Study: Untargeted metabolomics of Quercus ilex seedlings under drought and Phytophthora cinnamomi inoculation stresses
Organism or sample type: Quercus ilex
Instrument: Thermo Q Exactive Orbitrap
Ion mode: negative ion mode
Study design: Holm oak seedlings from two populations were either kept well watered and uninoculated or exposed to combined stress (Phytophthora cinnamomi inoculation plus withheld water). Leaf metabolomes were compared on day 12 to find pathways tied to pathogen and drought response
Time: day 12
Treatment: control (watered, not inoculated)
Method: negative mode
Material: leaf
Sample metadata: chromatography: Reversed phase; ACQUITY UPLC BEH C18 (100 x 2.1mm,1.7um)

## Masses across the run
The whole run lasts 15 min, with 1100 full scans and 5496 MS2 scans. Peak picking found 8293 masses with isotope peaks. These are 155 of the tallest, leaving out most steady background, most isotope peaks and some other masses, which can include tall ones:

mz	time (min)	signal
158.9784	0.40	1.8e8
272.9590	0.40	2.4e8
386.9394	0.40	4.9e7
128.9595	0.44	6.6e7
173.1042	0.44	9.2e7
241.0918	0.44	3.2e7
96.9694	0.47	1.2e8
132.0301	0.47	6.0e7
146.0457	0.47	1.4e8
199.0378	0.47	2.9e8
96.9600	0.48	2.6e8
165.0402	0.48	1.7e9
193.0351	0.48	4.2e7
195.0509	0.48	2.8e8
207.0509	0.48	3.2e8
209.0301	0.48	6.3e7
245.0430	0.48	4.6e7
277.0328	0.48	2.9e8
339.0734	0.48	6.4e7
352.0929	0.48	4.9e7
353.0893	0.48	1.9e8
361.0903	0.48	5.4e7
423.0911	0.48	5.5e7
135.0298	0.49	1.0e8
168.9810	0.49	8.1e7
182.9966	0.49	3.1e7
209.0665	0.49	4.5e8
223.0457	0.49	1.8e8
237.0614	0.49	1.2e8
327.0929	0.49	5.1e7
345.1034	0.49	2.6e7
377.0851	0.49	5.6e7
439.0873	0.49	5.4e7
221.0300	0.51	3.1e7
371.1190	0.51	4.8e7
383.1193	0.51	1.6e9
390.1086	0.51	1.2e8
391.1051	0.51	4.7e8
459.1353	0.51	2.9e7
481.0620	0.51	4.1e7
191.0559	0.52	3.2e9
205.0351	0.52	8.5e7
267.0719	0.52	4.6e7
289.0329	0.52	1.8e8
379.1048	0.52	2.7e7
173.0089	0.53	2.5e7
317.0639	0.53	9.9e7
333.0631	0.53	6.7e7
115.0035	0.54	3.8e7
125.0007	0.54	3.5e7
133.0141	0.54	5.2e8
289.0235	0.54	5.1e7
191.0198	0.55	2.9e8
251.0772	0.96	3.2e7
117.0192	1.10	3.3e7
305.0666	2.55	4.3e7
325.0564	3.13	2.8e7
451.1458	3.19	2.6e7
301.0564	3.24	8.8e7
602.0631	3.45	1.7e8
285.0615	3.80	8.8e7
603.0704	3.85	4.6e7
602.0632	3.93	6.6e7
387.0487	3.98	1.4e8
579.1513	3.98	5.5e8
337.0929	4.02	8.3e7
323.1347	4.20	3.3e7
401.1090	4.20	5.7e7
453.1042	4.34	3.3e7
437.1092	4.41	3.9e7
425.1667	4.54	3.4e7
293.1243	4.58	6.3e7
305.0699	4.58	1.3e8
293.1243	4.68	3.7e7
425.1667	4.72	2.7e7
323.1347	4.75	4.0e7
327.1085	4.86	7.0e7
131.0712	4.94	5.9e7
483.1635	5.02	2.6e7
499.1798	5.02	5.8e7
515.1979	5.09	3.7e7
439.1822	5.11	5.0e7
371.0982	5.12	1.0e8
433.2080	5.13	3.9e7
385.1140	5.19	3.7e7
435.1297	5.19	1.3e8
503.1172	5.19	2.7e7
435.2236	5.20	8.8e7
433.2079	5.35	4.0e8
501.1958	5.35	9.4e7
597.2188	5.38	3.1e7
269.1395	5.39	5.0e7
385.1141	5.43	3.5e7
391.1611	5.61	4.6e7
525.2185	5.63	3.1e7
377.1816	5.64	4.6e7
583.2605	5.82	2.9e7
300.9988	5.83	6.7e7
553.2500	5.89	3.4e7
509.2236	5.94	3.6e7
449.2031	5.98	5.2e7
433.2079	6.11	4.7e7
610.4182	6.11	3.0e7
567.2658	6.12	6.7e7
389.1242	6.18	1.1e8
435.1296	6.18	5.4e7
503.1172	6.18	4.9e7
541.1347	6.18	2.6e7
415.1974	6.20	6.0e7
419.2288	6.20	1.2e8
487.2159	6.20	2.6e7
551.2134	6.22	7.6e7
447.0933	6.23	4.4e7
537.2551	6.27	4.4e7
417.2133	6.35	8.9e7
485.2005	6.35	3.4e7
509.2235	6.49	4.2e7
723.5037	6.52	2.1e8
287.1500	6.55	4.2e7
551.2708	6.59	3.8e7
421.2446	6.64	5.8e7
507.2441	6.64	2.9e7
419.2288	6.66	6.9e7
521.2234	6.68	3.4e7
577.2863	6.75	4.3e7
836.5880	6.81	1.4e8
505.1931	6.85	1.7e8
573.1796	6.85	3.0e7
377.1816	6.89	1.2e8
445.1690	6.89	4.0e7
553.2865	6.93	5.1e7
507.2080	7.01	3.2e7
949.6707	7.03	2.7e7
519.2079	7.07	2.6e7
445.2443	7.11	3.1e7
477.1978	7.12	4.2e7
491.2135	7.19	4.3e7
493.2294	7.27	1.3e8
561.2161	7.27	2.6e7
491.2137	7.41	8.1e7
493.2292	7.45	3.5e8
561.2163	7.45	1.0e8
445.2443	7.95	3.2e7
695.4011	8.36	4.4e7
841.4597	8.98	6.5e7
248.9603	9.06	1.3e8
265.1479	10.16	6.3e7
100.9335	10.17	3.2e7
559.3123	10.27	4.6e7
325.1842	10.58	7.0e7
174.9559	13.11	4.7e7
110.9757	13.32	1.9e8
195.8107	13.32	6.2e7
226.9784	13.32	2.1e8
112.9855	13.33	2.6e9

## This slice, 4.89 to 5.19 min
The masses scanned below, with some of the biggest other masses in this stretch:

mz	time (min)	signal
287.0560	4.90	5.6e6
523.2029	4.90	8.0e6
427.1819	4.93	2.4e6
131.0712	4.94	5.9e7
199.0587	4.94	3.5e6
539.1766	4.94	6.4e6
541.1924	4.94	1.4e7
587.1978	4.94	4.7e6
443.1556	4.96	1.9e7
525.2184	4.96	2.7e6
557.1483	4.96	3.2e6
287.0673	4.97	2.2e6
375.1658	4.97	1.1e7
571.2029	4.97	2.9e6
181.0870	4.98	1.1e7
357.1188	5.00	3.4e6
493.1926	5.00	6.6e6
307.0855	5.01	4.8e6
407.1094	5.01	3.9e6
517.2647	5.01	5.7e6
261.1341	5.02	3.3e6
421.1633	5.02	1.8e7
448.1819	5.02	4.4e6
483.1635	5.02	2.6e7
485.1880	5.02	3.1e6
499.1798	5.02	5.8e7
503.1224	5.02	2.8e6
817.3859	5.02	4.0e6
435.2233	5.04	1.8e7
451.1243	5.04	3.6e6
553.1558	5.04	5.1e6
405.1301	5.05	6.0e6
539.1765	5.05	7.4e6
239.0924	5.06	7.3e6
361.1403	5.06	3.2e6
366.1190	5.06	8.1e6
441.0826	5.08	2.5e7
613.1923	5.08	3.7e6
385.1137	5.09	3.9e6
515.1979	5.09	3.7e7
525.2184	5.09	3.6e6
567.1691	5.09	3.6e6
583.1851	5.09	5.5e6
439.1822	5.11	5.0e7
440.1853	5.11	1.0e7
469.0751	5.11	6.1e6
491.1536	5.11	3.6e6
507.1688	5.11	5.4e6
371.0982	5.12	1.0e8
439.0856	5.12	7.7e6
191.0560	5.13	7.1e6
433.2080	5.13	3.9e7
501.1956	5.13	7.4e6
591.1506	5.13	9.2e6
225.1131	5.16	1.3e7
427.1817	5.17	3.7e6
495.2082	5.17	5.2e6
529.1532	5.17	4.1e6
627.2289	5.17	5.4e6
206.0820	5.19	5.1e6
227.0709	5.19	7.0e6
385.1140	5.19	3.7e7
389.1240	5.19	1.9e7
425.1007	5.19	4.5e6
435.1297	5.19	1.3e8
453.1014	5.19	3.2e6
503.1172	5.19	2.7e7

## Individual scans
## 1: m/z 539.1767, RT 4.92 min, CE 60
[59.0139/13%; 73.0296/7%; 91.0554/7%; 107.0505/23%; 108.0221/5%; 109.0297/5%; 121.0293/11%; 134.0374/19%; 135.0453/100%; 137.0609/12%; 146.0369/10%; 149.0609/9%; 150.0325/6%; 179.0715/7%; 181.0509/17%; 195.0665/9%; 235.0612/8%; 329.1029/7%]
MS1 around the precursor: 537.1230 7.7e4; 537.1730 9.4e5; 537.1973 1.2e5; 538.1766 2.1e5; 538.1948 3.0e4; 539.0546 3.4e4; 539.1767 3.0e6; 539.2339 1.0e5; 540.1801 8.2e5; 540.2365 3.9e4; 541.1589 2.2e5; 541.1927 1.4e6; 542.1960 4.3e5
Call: C25H31O13-; most likely C25H32O13 as [M-H]-. No structure assigned.
Peak formulas, by exact mass: 59.0139 C2H3O2-; 73.0296 C3H5O2-; 91.0554 C7H7-; 107.0505 C7H7O-; 109.0297 C6H5O2-; 121.0293 C7H5O2-; 134.0374 C8H6O2-•; 135.0453 C8H7O2-; 137.0609 C8H9O2-; 146.0369 C9H6O2-•; 149.0609 C9H9O2-; 179.0715 C10H11O3-; 181.0509 C9H9O4-; 195.0665 C10H11O4-; 235.0612 C12H11O5-; 329.1029 C18H17O6-

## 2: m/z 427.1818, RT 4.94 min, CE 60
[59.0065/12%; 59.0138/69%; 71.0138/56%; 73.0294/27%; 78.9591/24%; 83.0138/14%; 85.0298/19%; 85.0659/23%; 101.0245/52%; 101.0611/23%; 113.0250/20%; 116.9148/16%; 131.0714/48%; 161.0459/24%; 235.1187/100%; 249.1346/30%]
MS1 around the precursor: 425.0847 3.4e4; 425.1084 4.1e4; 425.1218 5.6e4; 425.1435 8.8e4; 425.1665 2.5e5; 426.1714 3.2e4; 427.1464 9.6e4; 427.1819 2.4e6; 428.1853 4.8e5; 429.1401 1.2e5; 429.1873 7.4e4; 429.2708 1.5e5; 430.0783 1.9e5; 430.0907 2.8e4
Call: Tentative composition C17H31O12-.
Peak formulas, by exact mass: 59.0138 C2H3O2-; 71.0138 C3H3O2-; 73.0294 C3H5O2-; 83.0138 C4H3O2-; 85.0298 C4H5O2-; 85.0659 C5H9O-; 101.0245 C4H5O3-; 101.0611 C5H9O2-; 113.0250 C5H5O3-; 131.0714 C6H11O3-; 161.0459 C6H9O5-; 235.1187 C10H19O6-; 249.1346 C11H21O6-

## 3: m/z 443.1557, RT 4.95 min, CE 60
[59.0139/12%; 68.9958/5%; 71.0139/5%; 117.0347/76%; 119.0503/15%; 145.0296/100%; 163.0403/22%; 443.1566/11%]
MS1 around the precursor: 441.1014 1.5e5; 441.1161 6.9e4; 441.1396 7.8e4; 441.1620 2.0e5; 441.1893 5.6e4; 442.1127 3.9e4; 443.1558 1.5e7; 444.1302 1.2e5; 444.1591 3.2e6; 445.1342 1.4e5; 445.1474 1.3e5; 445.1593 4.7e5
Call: C20H27O11-; most likely C20H28O11 as [M-H]-. No structure assigned. Likely class: Fatty Acyls.
Peak formulas, by exact mass: 59.0139 C2H3O2-; 71.0139 C3H3O2-; 117.0347 C8H5O-; 119.0503 C8H7O-; 145.0296 C9H5O2-; 163.0403 C9H7O3-; 443.1566 C20H27O11- (precursor)

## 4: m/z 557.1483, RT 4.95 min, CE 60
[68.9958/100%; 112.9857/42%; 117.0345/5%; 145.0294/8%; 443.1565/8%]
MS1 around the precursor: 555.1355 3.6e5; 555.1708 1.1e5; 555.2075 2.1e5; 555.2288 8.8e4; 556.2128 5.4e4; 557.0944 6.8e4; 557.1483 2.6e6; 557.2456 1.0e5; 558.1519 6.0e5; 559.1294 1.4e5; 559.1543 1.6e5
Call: Comes out with scan 3, and together they fit one molecule, C20H28O11, as [M-H]- there and [M+CF3COO]- here. That would make the ion C22H28F3O13-.
Peak formulas, by exact mass: 68.9958 CF3-; 112.9857 C2F3O2-; 117.0345 C8H5O-; 145.0294 C9H5O2-

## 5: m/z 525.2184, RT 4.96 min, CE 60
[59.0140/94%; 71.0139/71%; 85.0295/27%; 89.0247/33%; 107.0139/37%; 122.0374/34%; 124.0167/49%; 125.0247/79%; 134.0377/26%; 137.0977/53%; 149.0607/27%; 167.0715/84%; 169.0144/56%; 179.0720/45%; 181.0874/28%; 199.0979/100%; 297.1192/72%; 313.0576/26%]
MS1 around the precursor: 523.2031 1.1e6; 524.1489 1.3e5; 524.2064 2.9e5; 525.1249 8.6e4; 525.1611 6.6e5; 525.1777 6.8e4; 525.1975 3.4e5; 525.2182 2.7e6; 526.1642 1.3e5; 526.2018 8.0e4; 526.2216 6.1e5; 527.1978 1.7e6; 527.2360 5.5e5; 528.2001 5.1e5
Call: Tentative composition C22H37O14-.
Peak formulas, by exact mass: 59.0140 C2H3O2-; 71.0139 C3H3O2-; 85.0295 C4H5O2-; 89.0247 C3H5O3-; 122.0374 C7H6O2-•; 124.0167 C6H4O3-•; 125.0247 C6H5O3-; 134.0377 C8H6O2-•; 137.0977 C9H13O-; 149.0607 C9H9O2-; 167.0715 C9H11O3-; 169.0144 C7H5O5-; 179.0720 C10H11O3-; 181.0874 C10H13O3-; 199.0979 C10H15O4-; 297.1192 C11H21O9-

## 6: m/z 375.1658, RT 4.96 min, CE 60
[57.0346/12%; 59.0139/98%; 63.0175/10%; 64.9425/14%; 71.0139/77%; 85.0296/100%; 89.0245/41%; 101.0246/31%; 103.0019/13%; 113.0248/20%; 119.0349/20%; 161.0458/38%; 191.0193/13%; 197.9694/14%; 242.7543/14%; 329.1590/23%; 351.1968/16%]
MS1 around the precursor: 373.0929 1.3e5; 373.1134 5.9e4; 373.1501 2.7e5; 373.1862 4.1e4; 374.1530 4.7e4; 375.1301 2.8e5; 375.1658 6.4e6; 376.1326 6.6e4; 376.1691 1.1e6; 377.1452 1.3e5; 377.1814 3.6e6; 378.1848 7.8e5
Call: Ion formula C17H27O9-; adduct and structure open.
Peak formulas, by exact mass: 57.0346 C3H5O-; 59.0139 C2H3O2-; 71.0139 C3H3O2-; 85.0296 C4H5O2-; 89.0245 C3H5O3-; 101.0246 C4H5O3-; 113.0248 C5H5O3-; 119.0349 C4H7O4-; 161.0458 C6H9O5-; 191.0193 C6H7O7-

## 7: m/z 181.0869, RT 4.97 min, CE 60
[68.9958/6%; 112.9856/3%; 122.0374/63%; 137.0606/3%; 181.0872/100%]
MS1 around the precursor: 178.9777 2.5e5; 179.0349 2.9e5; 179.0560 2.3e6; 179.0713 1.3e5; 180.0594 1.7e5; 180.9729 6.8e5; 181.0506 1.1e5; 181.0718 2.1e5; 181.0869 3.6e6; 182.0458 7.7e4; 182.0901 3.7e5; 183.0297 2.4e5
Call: Ion formula C10H13O3-; adduct and structure open.
Peak formulas, by exact mass: 122.0374 C7H6O2-•; 137.0606 C8H9O2-; 181.0872 C10H13O3- (precursor)

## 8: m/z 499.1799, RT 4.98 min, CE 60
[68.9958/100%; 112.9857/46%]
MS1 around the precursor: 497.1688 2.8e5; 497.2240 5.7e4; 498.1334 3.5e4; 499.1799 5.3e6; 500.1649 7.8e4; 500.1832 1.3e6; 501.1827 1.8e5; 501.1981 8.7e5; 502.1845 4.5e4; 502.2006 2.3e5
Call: Ion formula C21H32NaO12-; adduct and structure open. Another ion of the same compound would help confirm this.
Peak formulas, by exact mass: 68.9958 CH2NaO2-; 112.9857 C2H2NaO4-

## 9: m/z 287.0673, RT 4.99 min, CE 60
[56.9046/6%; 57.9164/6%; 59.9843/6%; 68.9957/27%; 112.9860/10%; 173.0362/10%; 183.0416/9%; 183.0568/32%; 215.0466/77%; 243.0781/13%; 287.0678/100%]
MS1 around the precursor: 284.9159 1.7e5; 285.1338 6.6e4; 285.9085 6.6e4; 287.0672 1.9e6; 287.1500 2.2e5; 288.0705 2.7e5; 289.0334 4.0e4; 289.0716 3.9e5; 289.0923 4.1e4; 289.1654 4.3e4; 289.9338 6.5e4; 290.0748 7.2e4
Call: Tentative composition C14H11N2O5-.
Peak formulas, by exact mass: 173.0362 C9H5N2O2-; 183.0416 C7H7N2O4-; 183.0568 C11H7N2O-; 215.0466 C11H7N2O3-; 243.0781 C13H11N2O3-; 287.0678 C14H11N2O5- (precursor)

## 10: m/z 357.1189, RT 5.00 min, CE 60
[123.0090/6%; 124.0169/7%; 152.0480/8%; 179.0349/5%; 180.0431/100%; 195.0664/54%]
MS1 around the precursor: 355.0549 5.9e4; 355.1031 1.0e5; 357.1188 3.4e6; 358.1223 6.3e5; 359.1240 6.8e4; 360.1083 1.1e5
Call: C16H21O9-; most likely C16H22O9 as [M-H]-. No structure assigned. Likely class: Organooxygen compounds.
Peak formulas, by exact mass: 179.0349 C9H7O4-; 180.0431 C9H8O4-•; 195.0664 C10H11O4-

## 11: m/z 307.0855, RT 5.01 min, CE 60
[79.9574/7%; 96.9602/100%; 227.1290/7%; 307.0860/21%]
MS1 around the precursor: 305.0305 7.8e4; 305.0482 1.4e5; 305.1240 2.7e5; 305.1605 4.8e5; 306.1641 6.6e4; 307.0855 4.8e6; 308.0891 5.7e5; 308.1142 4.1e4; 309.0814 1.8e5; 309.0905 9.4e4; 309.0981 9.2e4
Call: C12H19O7S-; most likely C12H20O7S as [M-H]-. No structure assigned.
Peak formulas, by exact mass: 96.9602 HO4S-; 227.1290 C12H19O4-; 307.0860 C12H19O7S- (precursor)

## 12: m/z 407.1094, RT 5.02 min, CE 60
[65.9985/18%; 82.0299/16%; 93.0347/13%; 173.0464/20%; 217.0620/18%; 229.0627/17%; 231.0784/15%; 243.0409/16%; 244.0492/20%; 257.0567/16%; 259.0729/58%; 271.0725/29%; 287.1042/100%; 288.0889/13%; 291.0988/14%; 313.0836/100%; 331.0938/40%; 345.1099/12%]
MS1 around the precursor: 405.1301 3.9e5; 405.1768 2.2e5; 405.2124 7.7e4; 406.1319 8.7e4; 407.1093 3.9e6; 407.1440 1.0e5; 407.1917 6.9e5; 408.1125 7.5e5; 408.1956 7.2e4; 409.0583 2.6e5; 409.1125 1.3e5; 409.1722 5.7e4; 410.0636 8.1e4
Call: C18H19N2O9-; most likely C18H20N2O9 as [M-H]-. No structure assigned.
Peak formulas, by exact mass: 65.9985 C3NO-; 82.0299 C4H4NO-; 93.0347 C6H5O-; 173.0464 C7H9O5-; 217.0620 C11H9N2O3-; 229.0627 C12H9N2O3-; 231.0784 C12H11N2O3-; 243.0409 C12H7N2O4-; 244.0492 C12H8N2O4-•; 257.0567 C13H9N2O4-; 259.0729 C13H11N2O4-; 271.0725 C14H11N2O4-; 287.1042 C15H15N2O4-; 288.0889 C15H14NO5-; 291.0988 C14H15N2O5-; 313.0836 C16H13N2O5-; 331.0938 C16H15N2O6-; 345.1099 C17H17N2O6-

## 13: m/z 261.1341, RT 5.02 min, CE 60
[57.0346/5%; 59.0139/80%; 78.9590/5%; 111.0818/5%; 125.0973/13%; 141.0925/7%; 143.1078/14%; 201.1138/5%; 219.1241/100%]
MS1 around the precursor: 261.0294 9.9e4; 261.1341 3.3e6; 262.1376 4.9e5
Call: C12H21O6-; most likely C12H22O6 as [M-H]-. No structure assigned.
Peak formulas, by exact mass: 57.0346 C3H5O-; 59.0139 C2H3O2-; 111.0818 C7H11O-; 125.0973 C8H13O-; 141.0925 C8H13O2-; 143.1078 C8H15O2-; 201.1138 C10H17O4-; 219.1241 C10H19O5-

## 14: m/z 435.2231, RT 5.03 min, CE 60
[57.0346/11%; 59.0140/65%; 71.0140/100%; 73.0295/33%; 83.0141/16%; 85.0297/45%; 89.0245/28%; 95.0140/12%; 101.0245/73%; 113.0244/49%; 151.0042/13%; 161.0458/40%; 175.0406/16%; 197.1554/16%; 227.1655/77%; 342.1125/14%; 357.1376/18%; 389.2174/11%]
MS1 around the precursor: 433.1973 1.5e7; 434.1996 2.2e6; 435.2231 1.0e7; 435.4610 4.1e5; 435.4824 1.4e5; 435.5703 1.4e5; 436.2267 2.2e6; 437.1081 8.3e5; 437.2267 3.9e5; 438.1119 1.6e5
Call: Ion formula C20H35O10-; adduct and structure open.
Peak formulas, by exact mass: 57.0346 C3H5O-; 59.0140 C2H3O2-; 71.0140 C3H3O2-; 73.0295 C3H5O2-; 83.0141 C4H3O2-; 85.0297 C4H5O2-; 89.0245 C3H5O3-; 95.0140 C5H3O2-; 101.0245 C4H5O3-; 113.0244 C5H5O3-; 161.0458 C6H9O5-; 175.0406 C10H7O3-; 197.1554 C12H21O2-; 227.1655 C13H23O3-; 389.2174 C19H33O8-

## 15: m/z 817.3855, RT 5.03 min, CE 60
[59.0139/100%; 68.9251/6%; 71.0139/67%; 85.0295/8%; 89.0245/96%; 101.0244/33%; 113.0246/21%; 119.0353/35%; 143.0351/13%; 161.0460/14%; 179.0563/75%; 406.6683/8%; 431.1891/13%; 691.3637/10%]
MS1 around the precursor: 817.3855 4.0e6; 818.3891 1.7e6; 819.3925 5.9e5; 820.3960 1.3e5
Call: Tentative composition C39H61O18-.
Peak formulas, by exact mass: 59.0139 C2H3O2-; 71.0139 C3H3O2-; 85.0295 C4H5O2-; 89.0245 C3H5O3-; 101.0244 C4H5O3-; 113.0246 C5H5O3-; 119.0353 C4H7O4-; 143.0351 C6H7O4-; 161.0460 C6H9O5-; 179.0563 C6H11O6-

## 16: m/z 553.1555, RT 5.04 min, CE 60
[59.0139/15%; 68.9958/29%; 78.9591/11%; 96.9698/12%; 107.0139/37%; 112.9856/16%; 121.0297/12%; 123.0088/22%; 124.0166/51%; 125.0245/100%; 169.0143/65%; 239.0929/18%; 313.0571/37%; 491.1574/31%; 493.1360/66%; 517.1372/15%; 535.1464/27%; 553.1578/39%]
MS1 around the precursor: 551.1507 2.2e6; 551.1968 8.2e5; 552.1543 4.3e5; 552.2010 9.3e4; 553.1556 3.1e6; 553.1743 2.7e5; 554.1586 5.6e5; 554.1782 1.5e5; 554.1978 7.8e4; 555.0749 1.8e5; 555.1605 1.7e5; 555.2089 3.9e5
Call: Tentative composition C25H29O14-.
Peak formulas, by exact mass: 59.0139 C2H3O2-; 121.0297 C7H5O2-; 124.0166 C6H4O3-•; 125.0245 C6H5O3-; 169.0143 C7H5O5-; 239.0929 C12H15O5-; 313.0571 C13H13O9-; 491.1574 C24H27O11-; 493.1360 C23H25O12-; 535.1464 C25H27O13-; 553.1578 C25H29O14- (precursor)

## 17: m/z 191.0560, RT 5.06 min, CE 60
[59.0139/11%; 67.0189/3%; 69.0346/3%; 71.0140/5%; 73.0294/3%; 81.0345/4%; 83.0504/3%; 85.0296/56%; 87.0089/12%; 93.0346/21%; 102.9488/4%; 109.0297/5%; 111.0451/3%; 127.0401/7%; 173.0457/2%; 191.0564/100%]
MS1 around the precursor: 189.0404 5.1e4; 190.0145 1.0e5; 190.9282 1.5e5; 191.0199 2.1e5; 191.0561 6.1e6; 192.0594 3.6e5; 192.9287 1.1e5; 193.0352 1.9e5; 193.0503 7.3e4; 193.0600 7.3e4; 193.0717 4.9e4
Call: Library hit: Quinic acid; C7H12O6; [M-H]-; O=C(O)C1(O)CC(O)C(O)C(O)C1.
Peak formulas, by exact mass: 59.0139 C2H3O2- acetate or sugar cross-ring ion; 67.0189 C4H3O-; 69.0346 C4H5O-; 71.0140 C3H3O2-; 73.0294 C3H5O2-; 81.0345 C5H5O-; 83.0504 C5H7O-; 85.0296 C4H5O2-; 87.0089 C3H3O3-; 93.0346 C6H5O-; 109.0297 C6H5O2-; 111.0451 C6H7O2-; 127.0401 C6H7O3-; 173.0457 C7H9O5-; 191.0564 C7H11O6- (precursor)

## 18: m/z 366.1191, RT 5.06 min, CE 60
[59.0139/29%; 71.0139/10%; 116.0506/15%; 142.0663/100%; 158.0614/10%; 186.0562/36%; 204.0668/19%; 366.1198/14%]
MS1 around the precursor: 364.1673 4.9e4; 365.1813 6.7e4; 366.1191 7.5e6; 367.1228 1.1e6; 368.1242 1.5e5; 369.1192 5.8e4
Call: C17H20NO8-; most likely C17H21NO8 as [M-H]-. No structure assigned. Likely class: Indoles and derivatives.
Peak formulas, by exact mass: 59.0139 C2H3O2-; 71.0139 C3H3O2-; 116.0506 C8H6N-; 142.0663 C10H8N-; 158.0614 C10H8NO-; 186.0562 C11H8NO2-; 204.0668 C11H10NO3-; 366.1198 C17H20NO8- (precursor)
Structure candidates for C17H21NO8 [M-H]-, most likely first: 0.22 O=C(O)C(Cc1c[nH]c2ccccc12)OC1OC(CO)C(O)C(O)C1O (in silico); 0.05 O=C(OC1OC(CO)C(O)C(O)C1O)C(O)Cc1cc2ccccc2[nH]1; 0.73 none of these

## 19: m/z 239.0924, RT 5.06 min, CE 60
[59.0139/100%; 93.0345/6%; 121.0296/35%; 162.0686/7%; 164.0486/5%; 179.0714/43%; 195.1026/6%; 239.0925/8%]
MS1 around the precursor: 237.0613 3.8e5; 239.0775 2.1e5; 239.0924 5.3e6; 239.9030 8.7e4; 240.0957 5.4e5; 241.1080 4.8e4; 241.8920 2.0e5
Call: Ion formula C12H15O5-; adduct and structure open.
Peak formulas, by exact mass: 59.0139 C2H3O2-; 93.0345 C6H5O-; 121.0296 C7H5O2-; 179.0714 C10H11O3-; 195.1026 C11H15O3-; 239.0925 C12H15O5- (precursor)

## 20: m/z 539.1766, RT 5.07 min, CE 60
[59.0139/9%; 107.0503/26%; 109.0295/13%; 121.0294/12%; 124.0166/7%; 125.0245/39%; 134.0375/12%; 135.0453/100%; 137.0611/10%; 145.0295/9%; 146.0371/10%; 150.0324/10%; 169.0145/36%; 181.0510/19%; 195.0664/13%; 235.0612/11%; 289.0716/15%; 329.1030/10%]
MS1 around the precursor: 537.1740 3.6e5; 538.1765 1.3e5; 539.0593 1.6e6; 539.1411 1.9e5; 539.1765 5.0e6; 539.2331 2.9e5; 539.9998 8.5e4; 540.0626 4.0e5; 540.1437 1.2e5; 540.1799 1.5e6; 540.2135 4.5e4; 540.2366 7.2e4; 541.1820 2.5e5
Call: C25H31O13-; most likely C25H32O13 as [M-H]-. No structure assigned.
Peak formulas, by exact mass: 59.0139 C2H3O2-; 107.0503 C7H7O-; 109.0295 C6H5O2-; 121.0294 C7H5O2-; 125.0245 C6H5O3-; 134.0375 C8H6O2-•; 135.0453 C8H7O2-; 137.0611 C8H9O2-; 145.0295 C9H5O2-; 150.0324 C8H6O3-•; 169.0145 C7H5O5-; 181.0510 C9H9O4-; 195.0664 C10H11O4-; 235.0612 C12H11O5-; 289.0716 C15H13O6-; 329.1030 C18H17O6-

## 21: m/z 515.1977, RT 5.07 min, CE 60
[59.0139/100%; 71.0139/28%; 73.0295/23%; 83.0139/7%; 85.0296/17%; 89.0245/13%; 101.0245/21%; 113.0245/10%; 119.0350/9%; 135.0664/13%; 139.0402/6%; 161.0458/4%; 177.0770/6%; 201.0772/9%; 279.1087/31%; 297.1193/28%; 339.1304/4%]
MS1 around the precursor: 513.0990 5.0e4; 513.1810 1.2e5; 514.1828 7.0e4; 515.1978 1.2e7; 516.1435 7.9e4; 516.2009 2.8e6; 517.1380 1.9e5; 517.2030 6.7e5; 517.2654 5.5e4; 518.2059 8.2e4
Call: Ion formula C20H35O15-; adduct and structure open.
Peak formulas, by exact mass: 59.0139 C2H3O2-; 71.0139 C3H3O2-; 73.0295 C3H5O2-; 83.0139 C4H3O2-; 85.0296 C4H5O2-; 89.0245 C3H5O3-; 101.0245 C4H5O3-; 113.0245 C5H5O3-; 119.0350 C4H7O4-; 135.0664 C5H11O4-; 139.0402 C7H7O3-; 161.0458 C6H9O5-; 177.0770 C7H13O5-; 201.0772 C9H13O5-; 279.1087 C11H19O8-; 297.1193 C11H21O9-; 339.1304 C13H23O10-

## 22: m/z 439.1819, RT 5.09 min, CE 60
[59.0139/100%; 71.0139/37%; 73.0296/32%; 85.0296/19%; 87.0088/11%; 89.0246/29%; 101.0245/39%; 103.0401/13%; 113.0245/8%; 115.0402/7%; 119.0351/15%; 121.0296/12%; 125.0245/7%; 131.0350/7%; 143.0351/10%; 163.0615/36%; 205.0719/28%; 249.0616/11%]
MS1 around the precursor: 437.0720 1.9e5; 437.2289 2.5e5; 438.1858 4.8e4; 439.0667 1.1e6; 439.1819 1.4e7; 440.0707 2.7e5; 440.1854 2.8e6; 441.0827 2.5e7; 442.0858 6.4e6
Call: Ion formula C18H31O12-; adduct and structure open.
Peak formulas, by exact mass: 59.0139 C2H3O2-; 71.0139 C3H3O2-; 73.0296 C3H5O2-; 85.0296 C4H5O2-; 87.0088 C3H3O3-; 89.0246 C3H5O3-; 101.0245 C4H5O3-; 103.0401 C4H7O3-; 113.0245 C5H5O3-; 115.0402 C5H7O3-; 119.0351 C4H7O4-; 121.0296 C7H5O2-; 125.0245 C6H5O3-; 131.0350 C5H7O4-; 143.0351 C6H7O4-; 163.0615 C6H11O5-; 205.0719 C8H13O6-; 249.0616 C9H13O8-

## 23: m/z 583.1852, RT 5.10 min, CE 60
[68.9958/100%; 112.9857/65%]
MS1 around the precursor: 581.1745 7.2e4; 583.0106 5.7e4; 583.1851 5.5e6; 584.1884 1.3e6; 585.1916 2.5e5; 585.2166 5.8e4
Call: Ion formula C21H36NaO17-; adduct and structure open. Another ion of the same compound would help confirm this.
Peak formulas, by exact mass: 68.9958 CH2NaO2-; 112.9857 C2H2NaO4-

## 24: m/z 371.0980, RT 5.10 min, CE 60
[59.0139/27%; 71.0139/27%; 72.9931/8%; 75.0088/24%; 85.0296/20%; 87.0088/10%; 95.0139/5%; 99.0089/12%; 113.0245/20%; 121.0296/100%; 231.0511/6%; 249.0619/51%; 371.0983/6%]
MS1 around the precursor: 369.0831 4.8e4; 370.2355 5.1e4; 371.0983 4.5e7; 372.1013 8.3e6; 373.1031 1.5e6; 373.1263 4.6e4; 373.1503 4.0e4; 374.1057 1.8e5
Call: Neutral formula C16H20O10 ([M-H]-); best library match 6-(3-benzoyloxy-2-hydroxypropoxy)-3,4,5-trihydroxyoxane-2-carboxylic acid, SMILES O=C(OCC(O)COC1OC(C(=O)O)C(O)C(O)C1O)c1ccccc1. Stereochemistry is not determined.
Peak formulas, by exact mass: 59.0139 C2H3O2-; 71.0139 C3H3O2-; 72.9931 C2HO3-; 75.0088 C2H3O3-; 85.0296 C4H5O2-; 87.0088 C3H3O3-; 95.0139 C5H3O2-; 99.0089 C4H3O3-; 113.0245 C5H5O3-; 121.0296 C7H5O2-; 231.0511 C9H11O7-; 249.0619 C9H13O8-; 371.0983 C16H19O10- (precursor)

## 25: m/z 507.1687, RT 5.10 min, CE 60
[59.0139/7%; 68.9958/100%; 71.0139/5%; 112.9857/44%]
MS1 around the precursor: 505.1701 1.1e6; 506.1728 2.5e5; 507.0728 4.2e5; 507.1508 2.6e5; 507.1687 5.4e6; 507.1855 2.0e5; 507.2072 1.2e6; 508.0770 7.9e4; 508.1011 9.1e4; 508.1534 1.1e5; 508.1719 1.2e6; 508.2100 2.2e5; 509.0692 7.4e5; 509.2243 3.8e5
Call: Ion formula C19H32NaO14-; adduct and structure open. Another ion of the same compound would help confirm this.
Peak formulas, by exact mass: 59.0139 C2H3O2-; 68.9958 CH2NaO2-; 71.0139 C3H3O2-; 112.9857 C2H2NaO4-

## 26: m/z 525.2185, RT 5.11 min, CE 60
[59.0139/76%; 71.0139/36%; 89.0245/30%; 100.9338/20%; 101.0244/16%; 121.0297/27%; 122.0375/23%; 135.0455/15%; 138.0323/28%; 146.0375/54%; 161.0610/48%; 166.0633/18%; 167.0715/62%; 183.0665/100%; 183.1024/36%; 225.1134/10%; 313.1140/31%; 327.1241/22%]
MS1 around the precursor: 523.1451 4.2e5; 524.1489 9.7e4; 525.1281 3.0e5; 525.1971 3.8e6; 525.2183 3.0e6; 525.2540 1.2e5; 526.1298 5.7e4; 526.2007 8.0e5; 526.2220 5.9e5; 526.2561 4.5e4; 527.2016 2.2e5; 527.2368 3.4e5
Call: C22H37O14-; most likely C21H36O12 as [M+HCOO]-. No structure assigned. The spectrum may be mixed.
Peak formulas, by exact mass: 59.0139 C2H3O2-; 71.0139 C3H3O2-; 89.0245 C3H5O3-; 101.0244 C4H5O3-; 121.0297 C7H5O2-; 122.0375 C7H6O2-•; 135.0455 C8H7O2-; 138.0323 C7H6O3-•; 146.0375 C9H6O2-•; 161.0610 C10H9O2-; 166.0633 C9H10O3-•; 167.0715 C9H11O3-; 183.0665 C9H11O4-; 183.1024 C10H15O3-; 225.1134 C12H17O4-; 313.1140 C11H21O10-

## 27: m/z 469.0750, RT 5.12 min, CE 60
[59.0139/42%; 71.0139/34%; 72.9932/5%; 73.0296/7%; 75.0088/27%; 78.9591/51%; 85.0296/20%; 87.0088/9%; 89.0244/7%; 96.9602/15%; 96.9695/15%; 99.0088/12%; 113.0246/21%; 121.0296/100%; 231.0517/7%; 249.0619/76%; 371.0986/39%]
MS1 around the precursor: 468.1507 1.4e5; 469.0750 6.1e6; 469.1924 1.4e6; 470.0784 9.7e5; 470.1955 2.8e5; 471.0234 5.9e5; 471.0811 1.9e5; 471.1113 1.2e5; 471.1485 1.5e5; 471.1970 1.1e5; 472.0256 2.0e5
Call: Formula C16H23O14P ([M-H]-), rings plus double bonds: 6. No structure assigned.
Peak formulas, by exact mass: 59.0139 C2H3O2-; 71.0139 C3H3O2-; 72.9932 C2HO3-; 73.0296 C3H5O2-; 75.0088 C2H3O3-; 78.9591 O3P-; 85.0296 C4H5O2-; 87.0088 C3H3O3-; 89.0244 C3H5O3-; 96.9695 H2O4P-; 99.0088 C4H3O3-; 113.0246 C5H5O3-; 121.0296 C7H5O2-; 231.0517 C9H11O7-; 249.0619 C9H13O8-; 371.0986 C16H19O10-

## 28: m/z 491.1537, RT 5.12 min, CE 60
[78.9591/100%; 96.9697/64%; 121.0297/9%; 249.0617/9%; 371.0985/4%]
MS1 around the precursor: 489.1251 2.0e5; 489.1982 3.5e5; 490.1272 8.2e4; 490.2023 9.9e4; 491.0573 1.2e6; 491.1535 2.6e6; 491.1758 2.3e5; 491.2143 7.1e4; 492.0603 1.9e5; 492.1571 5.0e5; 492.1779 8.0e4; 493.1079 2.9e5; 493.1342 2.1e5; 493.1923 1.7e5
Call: The ion is best explained as C17H32O14P-.
Peak formulas, by exact mass: 78.9591 O3P-; 96.9697 H2O4P-; 121.0297 C7H5O2-; 249.0617 C9H13O8-; 371.0985 C16H19O10-

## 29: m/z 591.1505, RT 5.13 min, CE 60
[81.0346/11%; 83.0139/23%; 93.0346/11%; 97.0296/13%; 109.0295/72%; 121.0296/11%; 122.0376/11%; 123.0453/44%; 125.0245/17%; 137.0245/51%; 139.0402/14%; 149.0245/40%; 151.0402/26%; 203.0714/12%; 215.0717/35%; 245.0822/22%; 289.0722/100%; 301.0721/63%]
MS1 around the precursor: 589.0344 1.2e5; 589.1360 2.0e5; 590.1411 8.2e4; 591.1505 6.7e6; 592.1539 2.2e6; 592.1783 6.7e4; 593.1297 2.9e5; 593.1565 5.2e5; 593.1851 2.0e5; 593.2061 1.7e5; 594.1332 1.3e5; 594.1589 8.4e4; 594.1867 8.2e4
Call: Ion formula C31H27O12-; adduct and structure open. Likely class: Flavonoids.
Peak formulas, by exact mass: 81.0346 C5H5O-; 83.0139 C4H3O2-; 93.0346 C6H5O-; 97.0296 C5H5O2-; 109.0295 C6H5O2-; 121.0296 C7H5O2-; 122.0376 C7H6O2-•; 123.0453 C7H7O2-; 125.0245 C6H5O3-; 137.0245 C7H5O3-; 139.0402 C7H7O3-; 149.0245 C8H5O3-; 151.0402 C8H7O3-; 203.0714 C12H11O3-; 215.0717 C13H11O3-; 245.0822 C14H13O4-; 289.0722 C15H13O6-; 301.0721 C16H13O6-

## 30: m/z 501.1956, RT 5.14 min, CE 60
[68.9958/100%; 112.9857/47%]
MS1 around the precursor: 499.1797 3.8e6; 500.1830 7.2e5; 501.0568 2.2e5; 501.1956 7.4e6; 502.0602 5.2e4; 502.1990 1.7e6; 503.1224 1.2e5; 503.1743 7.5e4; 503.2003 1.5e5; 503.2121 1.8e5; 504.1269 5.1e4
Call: C21H34NaO12-; most likely C20H34O10 as [M-H+HCOONa]-. No structure assigned. Another ion of the same compound would help confirm this.
Peak formulas, by exact mass: 68.9958 CH2NaO2-; 112.9857 C2H2NaO4-

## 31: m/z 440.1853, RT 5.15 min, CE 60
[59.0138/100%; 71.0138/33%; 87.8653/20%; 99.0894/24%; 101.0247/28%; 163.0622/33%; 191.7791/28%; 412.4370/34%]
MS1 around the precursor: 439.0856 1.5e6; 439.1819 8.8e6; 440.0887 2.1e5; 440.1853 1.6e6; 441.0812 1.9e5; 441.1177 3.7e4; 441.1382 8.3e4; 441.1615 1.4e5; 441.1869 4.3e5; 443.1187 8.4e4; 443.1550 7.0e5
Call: Ion formula C18H31O12-; adduct and structure open. The selected precursor is its M+1 isotope peak.

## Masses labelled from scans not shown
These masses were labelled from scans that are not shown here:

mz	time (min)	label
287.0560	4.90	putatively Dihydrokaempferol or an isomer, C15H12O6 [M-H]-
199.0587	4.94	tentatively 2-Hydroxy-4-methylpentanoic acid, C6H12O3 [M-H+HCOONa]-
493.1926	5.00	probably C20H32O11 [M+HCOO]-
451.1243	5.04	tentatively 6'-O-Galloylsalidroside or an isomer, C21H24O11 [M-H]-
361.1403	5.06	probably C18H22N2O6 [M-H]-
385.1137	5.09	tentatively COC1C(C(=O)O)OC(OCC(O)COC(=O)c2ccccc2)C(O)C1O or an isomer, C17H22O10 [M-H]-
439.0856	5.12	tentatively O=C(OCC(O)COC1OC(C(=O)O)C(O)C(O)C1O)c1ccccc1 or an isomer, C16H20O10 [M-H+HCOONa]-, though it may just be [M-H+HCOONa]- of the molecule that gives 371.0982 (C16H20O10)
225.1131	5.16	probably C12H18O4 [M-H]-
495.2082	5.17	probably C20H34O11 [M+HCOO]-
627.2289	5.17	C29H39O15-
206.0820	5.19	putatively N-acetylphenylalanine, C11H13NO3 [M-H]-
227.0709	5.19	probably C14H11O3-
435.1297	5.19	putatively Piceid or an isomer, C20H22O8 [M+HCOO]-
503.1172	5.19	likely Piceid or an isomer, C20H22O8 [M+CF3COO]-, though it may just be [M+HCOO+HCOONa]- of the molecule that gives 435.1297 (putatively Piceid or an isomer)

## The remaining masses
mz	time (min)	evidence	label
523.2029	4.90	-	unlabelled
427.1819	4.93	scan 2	tentatively C17H31O12-
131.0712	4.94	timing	probably [M-H]- of the molecule that gives 199.0587 (tentatively 2-Hydroxy-4-methylpentanoic acid)
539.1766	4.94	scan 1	probably C25H32O13 [M-H]-
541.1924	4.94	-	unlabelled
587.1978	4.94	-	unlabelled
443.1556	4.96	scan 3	probably C20H28O11 [M-H]-
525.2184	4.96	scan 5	tentatively C22H37O14-
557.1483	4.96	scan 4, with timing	probably [M+CF3COO]- of the molecule that gives 443.1556 (C20H28O11)
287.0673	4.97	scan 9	tentatively C14H11N2O5-
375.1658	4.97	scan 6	C17H27O9-
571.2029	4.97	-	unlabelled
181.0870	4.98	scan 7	C10H13O3-
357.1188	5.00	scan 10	probably C16H22O9 [M-H]-
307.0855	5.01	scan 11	probably C12H20O7S [M-H]-
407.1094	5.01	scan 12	probably C18H20N2O9 [M-H]-
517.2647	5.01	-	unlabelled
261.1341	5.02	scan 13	probably C12H22O6 [M-H]-
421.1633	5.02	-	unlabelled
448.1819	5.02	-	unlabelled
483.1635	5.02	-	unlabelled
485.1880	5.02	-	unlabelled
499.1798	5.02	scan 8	probably C21H32NaO12-
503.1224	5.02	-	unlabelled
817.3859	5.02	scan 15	tentatively C39H61O18-
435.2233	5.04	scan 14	C20H35O10-
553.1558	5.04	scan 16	tentatively C25H29O14-
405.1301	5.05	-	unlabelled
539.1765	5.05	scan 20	probably C25H32O13 [M-H]-
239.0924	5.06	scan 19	C12H15O5-
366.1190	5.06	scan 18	probably C17H21NO8 [M-H]-
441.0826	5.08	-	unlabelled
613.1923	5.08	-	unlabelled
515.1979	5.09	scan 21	C20H35O15-
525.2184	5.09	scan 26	probably C21H36O12 [M+HCOO]- (the spectrum may be mixed)
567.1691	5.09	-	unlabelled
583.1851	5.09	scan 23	probably C21H36NaO17-
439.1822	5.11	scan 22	C18H31O12-
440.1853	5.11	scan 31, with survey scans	probably an isotope peak of 439.1822
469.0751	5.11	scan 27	probably C16H23O14P [M-H]-
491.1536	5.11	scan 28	C17H32O14P-
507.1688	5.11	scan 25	probably C19H32NaO14-
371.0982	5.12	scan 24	putatively 6-(3-benzoyloxy-2-hydroxypropoxy)-3,4,5-trihydroxyoxane-2-carboxylic acid or an isomer, C16H20O10 [M-H]-
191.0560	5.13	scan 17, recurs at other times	putatively Quinic acid, C7H12O6 [M-H]- (perhaps background, or a peak's tail)
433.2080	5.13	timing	probably [M-H]- of the molecule that gives 501.1956 (C20H34O10)
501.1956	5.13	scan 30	probably C20H34O10 [M-H+HCOONa]-
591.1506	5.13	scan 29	C31H27O12-
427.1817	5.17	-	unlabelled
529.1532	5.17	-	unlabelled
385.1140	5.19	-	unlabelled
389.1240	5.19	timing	probably [M-H]- of the molecule that gives 435.1297 (putatively Piceid or an isomer)
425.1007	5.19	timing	probably [M+Cl]- of the molecule that gives 435.1297 (putatively Piceid or an isomer)
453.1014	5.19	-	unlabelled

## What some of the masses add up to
- At 4.94 min, 2 masses probably come from one molecule, tentatively 2-Hydroxy-4-methylpentanoic acid (C6H12O3): 199.0587 [M-H+HCOONa]- and 131.0712 [M-H]-.
- At 4.96 min, 2 masses probably come from one molecule, C20H28O11: 443.1556 [M-H]- and 557.1483 [M+CF3COO]-.
- At 5.13 min, 2 masses probably come from one molecule, C20H34O10: 501.1956 [M-H+HCOONa]- and 433.2080 [M-H]-.
- At 5.19 min, 3 masses probably come from one molecule, putatively Piceid or an isomer (C20H22O8): 435.1297 [M+HCOO]-, 389.1240 [M-H]- and 425.1007 [M+Cl]-.